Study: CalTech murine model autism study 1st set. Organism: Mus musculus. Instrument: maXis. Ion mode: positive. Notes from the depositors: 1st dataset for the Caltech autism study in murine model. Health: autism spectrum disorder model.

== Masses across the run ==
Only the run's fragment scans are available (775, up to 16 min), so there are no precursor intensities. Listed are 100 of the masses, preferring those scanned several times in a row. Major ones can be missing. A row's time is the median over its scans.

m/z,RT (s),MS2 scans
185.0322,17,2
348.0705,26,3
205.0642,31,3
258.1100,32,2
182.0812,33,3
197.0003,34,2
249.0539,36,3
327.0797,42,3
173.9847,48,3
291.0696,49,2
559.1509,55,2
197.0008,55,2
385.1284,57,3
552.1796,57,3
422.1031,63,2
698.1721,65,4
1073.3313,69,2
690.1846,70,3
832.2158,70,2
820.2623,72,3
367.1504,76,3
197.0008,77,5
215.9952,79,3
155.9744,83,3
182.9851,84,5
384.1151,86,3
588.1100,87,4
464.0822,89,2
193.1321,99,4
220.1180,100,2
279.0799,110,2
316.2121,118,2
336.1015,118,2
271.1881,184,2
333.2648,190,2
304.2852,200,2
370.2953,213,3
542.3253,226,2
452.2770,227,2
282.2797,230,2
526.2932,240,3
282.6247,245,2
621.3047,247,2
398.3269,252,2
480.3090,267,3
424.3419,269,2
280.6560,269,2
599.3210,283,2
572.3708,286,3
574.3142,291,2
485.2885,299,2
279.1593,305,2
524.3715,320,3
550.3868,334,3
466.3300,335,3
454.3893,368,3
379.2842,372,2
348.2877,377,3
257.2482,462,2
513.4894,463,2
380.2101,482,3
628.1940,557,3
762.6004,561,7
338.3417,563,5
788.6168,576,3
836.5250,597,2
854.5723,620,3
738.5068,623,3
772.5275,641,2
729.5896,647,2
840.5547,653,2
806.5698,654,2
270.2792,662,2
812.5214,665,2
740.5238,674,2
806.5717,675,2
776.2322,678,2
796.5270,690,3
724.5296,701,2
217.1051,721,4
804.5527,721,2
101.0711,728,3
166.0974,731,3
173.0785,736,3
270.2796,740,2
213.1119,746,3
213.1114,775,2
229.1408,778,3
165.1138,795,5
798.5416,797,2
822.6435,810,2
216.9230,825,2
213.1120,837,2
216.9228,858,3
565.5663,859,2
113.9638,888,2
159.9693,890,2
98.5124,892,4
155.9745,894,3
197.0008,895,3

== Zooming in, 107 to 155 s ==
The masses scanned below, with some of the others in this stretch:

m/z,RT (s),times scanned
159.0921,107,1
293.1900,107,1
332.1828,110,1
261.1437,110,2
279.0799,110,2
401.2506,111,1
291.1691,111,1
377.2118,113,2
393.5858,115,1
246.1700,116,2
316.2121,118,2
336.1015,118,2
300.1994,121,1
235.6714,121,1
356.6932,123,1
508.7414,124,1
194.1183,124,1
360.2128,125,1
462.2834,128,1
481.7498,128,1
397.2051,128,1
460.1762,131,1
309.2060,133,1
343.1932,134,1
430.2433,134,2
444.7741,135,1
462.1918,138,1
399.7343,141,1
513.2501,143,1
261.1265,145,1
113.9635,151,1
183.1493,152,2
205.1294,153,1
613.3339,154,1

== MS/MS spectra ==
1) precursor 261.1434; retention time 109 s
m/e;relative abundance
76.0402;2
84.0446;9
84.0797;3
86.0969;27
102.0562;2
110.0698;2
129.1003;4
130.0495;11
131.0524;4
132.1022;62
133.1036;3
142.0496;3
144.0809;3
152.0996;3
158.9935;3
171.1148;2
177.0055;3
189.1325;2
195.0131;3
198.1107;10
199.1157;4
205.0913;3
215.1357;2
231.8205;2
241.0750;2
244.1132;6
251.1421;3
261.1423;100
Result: Ion C11H21N2O5+, likely [M+H]+ of C11H20N2O5; structure open.
Peak formulas, by exact mass: m/z 261.1423 C11H21N2O5+ precursor; m/z 198.1107 C10H16NO3+; m/z 144.0809 C10H10N+; m/z 142.0496 C6H8NO3+; m/z 132.1022 C6H14NO2+; m/z 130.0495 C5H8NO3+; m/z 86.0969 C5H12N+; m/z 84.0797 C5H10N+; m/z 84.0446 C4H6NO+

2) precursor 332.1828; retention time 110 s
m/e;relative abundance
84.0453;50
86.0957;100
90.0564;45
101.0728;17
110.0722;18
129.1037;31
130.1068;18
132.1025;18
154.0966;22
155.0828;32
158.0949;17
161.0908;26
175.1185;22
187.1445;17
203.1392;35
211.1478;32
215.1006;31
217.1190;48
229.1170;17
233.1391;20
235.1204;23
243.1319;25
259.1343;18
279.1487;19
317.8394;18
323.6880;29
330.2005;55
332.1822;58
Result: Mass differences fit C5H7NO3 to 203.1392, C8H13NO5 to 129.1037. Low-mass fragments fit 161.0908 C6H13N2O3+, 132.1025 C6H14NO2+, 86.0957 C5H12N+, 84.0453 C4H6NO+. Possible markers: 86.0957 (leucine or isoleucine immonium), 84.0453 (glutamate or glutamine fragment). Formula: undetermined. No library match.

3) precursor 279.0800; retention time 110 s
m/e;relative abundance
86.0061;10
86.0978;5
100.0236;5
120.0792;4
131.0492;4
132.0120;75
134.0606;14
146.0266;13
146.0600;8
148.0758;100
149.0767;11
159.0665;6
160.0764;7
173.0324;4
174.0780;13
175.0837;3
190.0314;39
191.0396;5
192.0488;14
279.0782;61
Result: [M+H]+ of C13H14N2O3S; best candidate, uncertain: O=C(O)C1CSC(Cc2c[nH]c3ccc(O)cc23)N1.
Structure candidates for C13H14N2O3S [M+H]+, most likely first: 0.67 O=C(O)C1CSC(Cc2c[nH]c3ccc(O)cc23)N1; 0.33 none of these
Peak formulas, by exact mass: m/z 279.0782 C13H15N2O3S+ precursor; m/z 190.0314 C10H8NOS+; m/z 174.0780 C10H10N2O+•; m/z 148.0758 C9H10NO+; m/z 146.0600 C9H8NO+; m/z 146.0266 C5H8NO2S+; m/z 134.0606 C8H8NO+; m/z 132.0120 C4H6NO2S+; m/z 120.0792 C8H10N+; m/z 86.0061 C3H4NS+

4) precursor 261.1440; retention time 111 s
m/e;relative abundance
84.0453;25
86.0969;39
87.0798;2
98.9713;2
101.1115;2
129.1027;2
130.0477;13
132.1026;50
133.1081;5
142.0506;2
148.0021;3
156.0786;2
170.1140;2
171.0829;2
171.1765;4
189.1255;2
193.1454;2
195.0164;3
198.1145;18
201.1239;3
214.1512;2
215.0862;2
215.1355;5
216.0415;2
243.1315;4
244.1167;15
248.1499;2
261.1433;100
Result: [M+H]+ of C11H20N2O5; a weak lead is gamma-Glutamylleucine, CC(C)CC(NC(=O)CCC(N)C(=O)O)C(=O)O or something close to it. This scan alone may not settle the call.
Structure candidates for C11H20N2O5 [M+H]+, most likely first: 0.39 gamma-Glutamylleucine, CC(C)CC(NC(=O)CCC(N)C(=O)O)C(=O)O; 0.15 gamma-Glu-Ile, CCC(C)C(NC(=O)CCC(N)C(=O)O)C(=O)O; 0.03 2-[[(4S)-4-amino-4-carboxybutanoyl]amino]hexanoic acid, CCCCC(NC(=O)CCC(N)C(=O)O)C(=O)O; 0.03 Glu-Leu, CC(C)CC(NC(=O)C(N)CCC(=O)O)C(=O)O; 0.40 none of these
Peak formulas, by exact mass: m/z 261.1433 C11H21N2O5+ precursor; m/z 244.1167 C11H18NO5+; m/z 243.1315 C11H19N2O4+; m/z 201.1239 C9H17N2O3+; m/z 132.1026 C6H14NO2+; m/z 129.1027 C6H13N2O+; m/z 87.0798 C5H11O+; m/z 86.0969 C5H12N+

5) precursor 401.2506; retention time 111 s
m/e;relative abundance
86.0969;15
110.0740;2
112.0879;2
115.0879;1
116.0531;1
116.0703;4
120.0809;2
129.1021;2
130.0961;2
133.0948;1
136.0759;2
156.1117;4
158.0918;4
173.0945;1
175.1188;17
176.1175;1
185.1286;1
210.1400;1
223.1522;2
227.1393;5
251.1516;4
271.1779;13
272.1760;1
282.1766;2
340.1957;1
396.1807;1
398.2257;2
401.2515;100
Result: Ion C17H33N6O5+, likely [M+H]+ of C17H32N6O5; structure open.
Peak formulas, by exact mass: m/z 401.2515 C17H33N6O5+ precursor; m/z 340.1957 C15H26N5O4+; m/z 282.1766 C9H24N5O5+; m/z 272.1760 C16H22N3O+; m/z 251.1516 C14H21NO3+•; m/z 227.1393 C11H19N2O3+; m/z 223.1522 C10H23O5+; m/z 185.1286 C9H17N2O2+; m/z 176.1175 C10H14N3+; m/z 175.1188 C6H15N4O2+; m/z 173.0945 C12H13O+; m/z 158.0918 C6H12N3O2+; m/z 156.1117 C7H14N3O+; m/z 136.0759 C8H10NO+; m/z 130.0961 C5H12N3O+; m/z 129.1021 C6H13N2O+; m/z 120.0809 C8H10N+; m/z 116.0703 C5H10NO2+; m/z 86.0969 C5H12N+

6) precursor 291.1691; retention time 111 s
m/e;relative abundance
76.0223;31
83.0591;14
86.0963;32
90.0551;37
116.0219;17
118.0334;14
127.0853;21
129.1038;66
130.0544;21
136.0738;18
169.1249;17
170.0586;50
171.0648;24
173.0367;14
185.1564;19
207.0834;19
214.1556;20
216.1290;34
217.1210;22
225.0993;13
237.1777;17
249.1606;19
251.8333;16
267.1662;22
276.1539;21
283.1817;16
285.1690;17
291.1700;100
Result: Low-mass fragments fit 90.0551 C3H8NO2+, 86.0963 C5H12N+. Possible markers: 86.0963 (leucine or isoleucine immonium). Formula: undetermined. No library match.

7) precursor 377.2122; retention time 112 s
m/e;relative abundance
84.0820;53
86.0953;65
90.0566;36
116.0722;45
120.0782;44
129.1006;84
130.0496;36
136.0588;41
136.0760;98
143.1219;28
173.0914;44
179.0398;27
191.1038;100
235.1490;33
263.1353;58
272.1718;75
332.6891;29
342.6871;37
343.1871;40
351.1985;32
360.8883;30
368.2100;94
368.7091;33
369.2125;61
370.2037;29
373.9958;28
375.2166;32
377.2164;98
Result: Low-mass fragments fit 136.0760 C8H10NO+, 130.0496 C5H8NO3+, 86.0953 C5H12N+. Possible markers: 136.0760 (tyrosine immonium), 86.0953 (leucine or isoleucine immonium). Formula: undetermined. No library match.

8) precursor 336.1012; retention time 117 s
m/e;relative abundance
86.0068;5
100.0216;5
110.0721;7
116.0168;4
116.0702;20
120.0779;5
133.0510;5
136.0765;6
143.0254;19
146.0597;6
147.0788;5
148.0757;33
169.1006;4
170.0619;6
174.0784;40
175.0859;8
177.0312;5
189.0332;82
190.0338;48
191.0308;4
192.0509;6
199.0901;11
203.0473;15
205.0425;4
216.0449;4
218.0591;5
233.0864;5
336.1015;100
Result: Ion C15H18N3O4S+, likely [M+H]+ of C15H17N3O4S; structure open. Class: Carboxylic acids and derivatives.
Structure candidates for C15H17N3O4S [M+H]+, most likely first: 0.23 O=C(O)CNC(=O)C1CSC(Cc2c[nH]c3ccc(O)cc23)N1 (in silico); 0.77 none of these
Peak formulas, by exact mass: m/z 336.1015 C15H18N3O4S+ precursor; m/z 218.0591 C7H12N3O3S+; m/z 205.0425 C10H9N2OS+; m/z 203.0473 C7H11N2O3S+; m/z 199.0901 C9H15N2OS+; m/z 175.0859 C10H11N2O+; m/z 174.0784 C10H10N2O+•; m/z 170.0619 C8H12NOS+; m/z 169.1006 C13H13+; m/z 148.0757 C9H10NO+; m/z 146.0597 C9H8NO+; m/z 116.0702 C5H10NO2+; m/z 116.0168 C4H6NOS+; m/z 100.0216 C4H6NS+

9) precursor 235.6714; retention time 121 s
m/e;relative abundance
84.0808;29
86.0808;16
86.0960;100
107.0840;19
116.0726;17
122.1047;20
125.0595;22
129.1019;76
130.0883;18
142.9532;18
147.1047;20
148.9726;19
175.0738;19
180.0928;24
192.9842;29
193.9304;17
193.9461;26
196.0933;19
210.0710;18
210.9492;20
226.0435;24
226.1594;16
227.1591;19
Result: Formula: undetermined. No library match.

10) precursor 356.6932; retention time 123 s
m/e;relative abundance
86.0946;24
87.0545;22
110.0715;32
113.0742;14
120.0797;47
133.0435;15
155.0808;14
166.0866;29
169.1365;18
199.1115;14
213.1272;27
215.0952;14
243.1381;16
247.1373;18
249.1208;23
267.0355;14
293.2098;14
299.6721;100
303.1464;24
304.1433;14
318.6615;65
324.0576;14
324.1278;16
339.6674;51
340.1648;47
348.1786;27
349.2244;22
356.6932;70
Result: Mass differences fit NH3 to 339.6674. Low-mass fragments fit 87.0545 C3H7N2O+. Formula: undetermined. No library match.

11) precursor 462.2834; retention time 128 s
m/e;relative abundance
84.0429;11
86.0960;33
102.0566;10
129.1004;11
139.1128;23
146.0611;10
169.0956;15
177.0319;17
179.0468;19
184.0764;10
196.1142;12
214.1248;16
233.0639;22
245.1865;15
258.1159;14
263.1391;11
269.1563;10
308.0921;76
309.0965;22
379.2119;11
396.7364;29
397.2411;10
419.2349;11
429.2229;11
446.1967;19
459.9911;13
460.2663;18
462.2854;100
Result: Low-mass fragments fit 86.0960 C5H12N+. Possible markers: 86.0960 (leucine or isoleucine immonium). Formula: undetermined. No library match.

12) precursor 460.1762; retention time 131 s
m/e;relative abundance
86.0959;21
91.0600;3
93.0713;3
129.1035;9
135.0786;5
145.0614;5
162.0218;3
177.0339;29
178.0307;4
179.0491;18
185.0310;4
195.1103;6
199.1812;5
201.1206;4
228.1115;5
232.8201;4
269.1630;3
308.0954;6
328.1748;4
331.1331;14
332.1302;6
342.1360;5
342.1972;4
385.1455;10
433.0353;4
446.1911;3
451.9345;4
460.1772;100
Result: Mass differences fit C2H5NO2 to 385.1455, C5H7NO3 to 331.1331. Low-mass fragments fit 86.0959 C5H12N+. Possible markers: 86.0959 (leucine or isoleucine immonium). Formula: undetermined. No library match.

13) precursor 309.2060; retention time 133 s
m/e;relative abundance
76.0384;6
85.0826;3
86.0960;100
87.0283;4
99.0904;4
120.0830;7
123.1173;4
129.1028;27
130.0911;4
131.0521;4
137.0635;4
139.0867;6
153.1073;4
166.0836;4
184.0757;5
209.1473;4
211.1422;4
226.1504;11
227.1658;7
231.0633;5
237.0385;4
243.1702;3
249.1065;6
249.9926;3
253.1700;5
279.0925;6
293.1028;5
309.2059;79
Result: Low-mass fragments fit 129.1028 C6H13N2O+, 86.0960 C5H12N+, 76.0384 C2H6NO2+. Formula: undetermined. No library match.

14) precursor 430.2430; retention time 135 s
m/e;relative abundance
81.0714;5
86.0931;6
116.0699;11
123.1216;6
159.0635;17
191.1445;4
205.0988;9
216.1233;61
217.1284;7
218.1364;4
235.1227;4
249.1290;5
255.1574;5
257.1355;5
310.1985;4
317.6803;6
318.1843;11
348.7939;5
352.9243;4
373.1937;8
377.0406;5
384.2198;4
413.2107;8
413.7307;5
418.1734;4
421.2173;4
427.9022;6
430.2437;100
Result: Likely COC(=O)CCC(=O)OCCN1C(C)(C)CC(OC(=O)CCC(=O)OC)CC1(C)C (C21H35NO8, [M+H]+). This scan alone may not settle the call.
Structure candidates for C21H35NO8 [M+H]+, most likely first: 0.73 COC(=O)CCC(=O)OCCN1C(C)(C)CC(OC(=O)CCC(=O)OC)CC1(C)C; 0.27 none of these
Peak formulas, by exact mass: m/z 430.2437 C21H36NO8+ precursor; m/z 310.1985 C17H28NO4+; m/z 257.1355 C13H21O5+; m/z 255.1574 C14H23O4+; m/z 218.1364 C10H20NO4+; m/z 216.1233 C10H18NO4+; m/z 159.0635 C7H11O4+ from *CCOC(=O)CCC(=O)OC; m/z 116.0699 C5H10NO2+

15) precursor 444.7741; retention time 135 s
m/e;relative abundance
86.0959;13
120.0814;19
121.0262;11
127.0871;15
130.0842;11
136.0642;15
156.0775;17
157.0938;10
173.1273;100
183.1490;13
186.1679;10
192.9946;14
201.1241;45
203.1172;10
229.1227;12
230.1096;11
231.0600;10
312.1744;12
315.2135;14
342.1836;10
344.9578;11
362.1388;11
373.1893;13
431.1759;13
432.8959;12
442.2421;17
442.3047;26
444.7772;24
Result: Low-mass fragments fit 127.0871 C6H11N2O+, 120.0814 C8H10N+, 86.0959 C5H12N+. Possible markers: 120.0814 (phenylalanine immonium). Formula: undetermined. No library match.

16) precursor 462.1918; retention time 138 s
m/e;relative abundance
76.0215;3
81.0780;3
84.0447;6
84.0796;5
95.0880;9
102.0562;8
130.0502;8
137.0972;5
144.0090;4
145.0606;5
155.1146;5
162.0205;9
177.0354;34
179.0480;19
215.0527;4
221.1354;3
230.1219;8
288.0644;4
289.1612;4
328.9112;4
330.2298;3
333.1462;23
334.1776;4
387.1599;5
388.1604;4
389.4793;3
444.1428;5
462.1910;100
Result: Ion formula probably C19H32N3O8S+. This scan alone may not settle the call.
Peak formulas, by exact mass: m/z 462.1910 C19H32N3O8S+ precursor; m/z 387.1599 C17H27N2O6S+; m/z 334.1776 C14H28N3O4S+; m/z 333.1462 C14H25N2O5S+; m/z 289.1612 C18H25OS+; m/z 288.0644 C10H14N3O5S+; m/z 221.1354 C14H21S+; m/z 177.0354 C10H9OS+; m/z 145.0606 C5H9N2O3+; m/z 130.0502 C5H8NO3+; m/z 84.0796 C5H10N+; m/z 84.0447 C4H6NO+; m/z 76.0215 C2H6NS+

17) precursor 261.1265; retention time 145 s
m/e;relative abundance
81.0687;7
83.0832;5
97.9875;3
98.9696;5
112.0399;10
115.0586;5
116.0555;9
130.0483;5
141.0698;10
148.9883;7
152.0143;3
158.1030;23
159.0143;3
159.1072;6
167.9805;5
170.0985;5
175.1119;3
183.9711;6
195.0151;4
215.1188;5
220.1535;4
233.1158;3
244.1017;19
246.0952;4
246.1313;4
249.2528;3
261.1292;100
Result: Low-mass fragments fit 141.0698 C11H9+, 112.0399 C5H6NO2+. Formula: undetermined. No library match.

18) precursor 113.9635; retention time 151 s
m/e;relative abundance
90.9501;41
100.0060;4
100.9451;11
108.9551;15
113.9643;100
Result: Likely iron adduct ion: FeC2H4NO+.

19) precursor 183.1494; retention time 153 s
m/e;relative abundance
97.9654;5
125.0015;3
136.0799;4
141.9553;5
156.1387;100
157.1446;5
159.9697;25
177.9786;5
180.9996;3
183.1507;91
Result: Mass differences fit HCN to 156.1387. Low-mass fragments fit 156.1387 C9H18NO+. Formula: undetermined. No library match.

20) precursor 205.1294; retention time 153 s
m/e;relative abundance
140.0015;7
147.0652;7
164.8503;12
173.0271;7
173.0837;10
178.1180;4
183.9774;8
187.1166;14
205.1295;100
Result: Composition C10H18N2NaO+; not identified further. Another ion of the same compound would help confirm this.

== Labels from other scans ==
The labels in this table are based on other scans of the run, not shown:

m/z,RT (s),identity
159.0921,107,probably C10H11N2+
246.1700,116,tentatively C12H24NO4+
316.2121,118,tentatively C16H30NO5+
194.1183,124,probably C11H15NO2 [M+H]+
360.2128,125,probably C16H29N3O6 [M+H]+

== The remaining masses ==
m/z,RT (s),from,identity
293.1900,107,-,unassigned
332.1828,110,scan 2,unassigned
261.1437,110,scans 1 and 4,"tentatively gamma-Glutamylleucine or an isomer, C11H20N2O5 [M+H]+"
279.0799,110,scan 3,"tentatively O=C(O)C1CSC(Cc2c[nH]c3ccc(O)cc23)N1, C13H14N2O3S [M+H]+"
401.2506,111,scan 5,probably C17H32N6O5 [M+H]+
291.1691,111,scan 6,unassigned
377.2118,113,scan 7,unassigned
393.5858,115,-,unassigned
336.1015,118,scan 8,probably C15H17N3O4S [M+H]+
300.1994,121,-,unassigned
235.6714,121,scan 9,unassigned
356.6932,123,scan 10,unassigned
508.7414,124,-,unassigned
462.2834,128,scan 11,unassigned
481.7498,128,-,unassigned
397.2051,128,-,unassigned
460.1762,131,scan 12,unassigned
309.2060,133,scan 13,unassigned
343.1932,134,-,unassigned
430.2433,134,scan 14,"likely COC(=O)CCC(=O)OCCN1C(C)(C)CC(OC(=O)CCC(=O)OC)CC1(C)C, C21H35NO8 [M+H]+, usually a lab contaminant"
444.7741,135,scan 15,unassigned
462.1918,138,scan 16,tentatively C19H32N3O8S+
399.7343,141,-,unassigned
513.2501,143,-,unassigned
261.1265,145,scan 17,unassigned
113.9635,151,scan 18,probably an iron adduct ion
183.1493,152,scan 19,unassigned
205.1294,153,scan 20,probably C10H18N2NaO+
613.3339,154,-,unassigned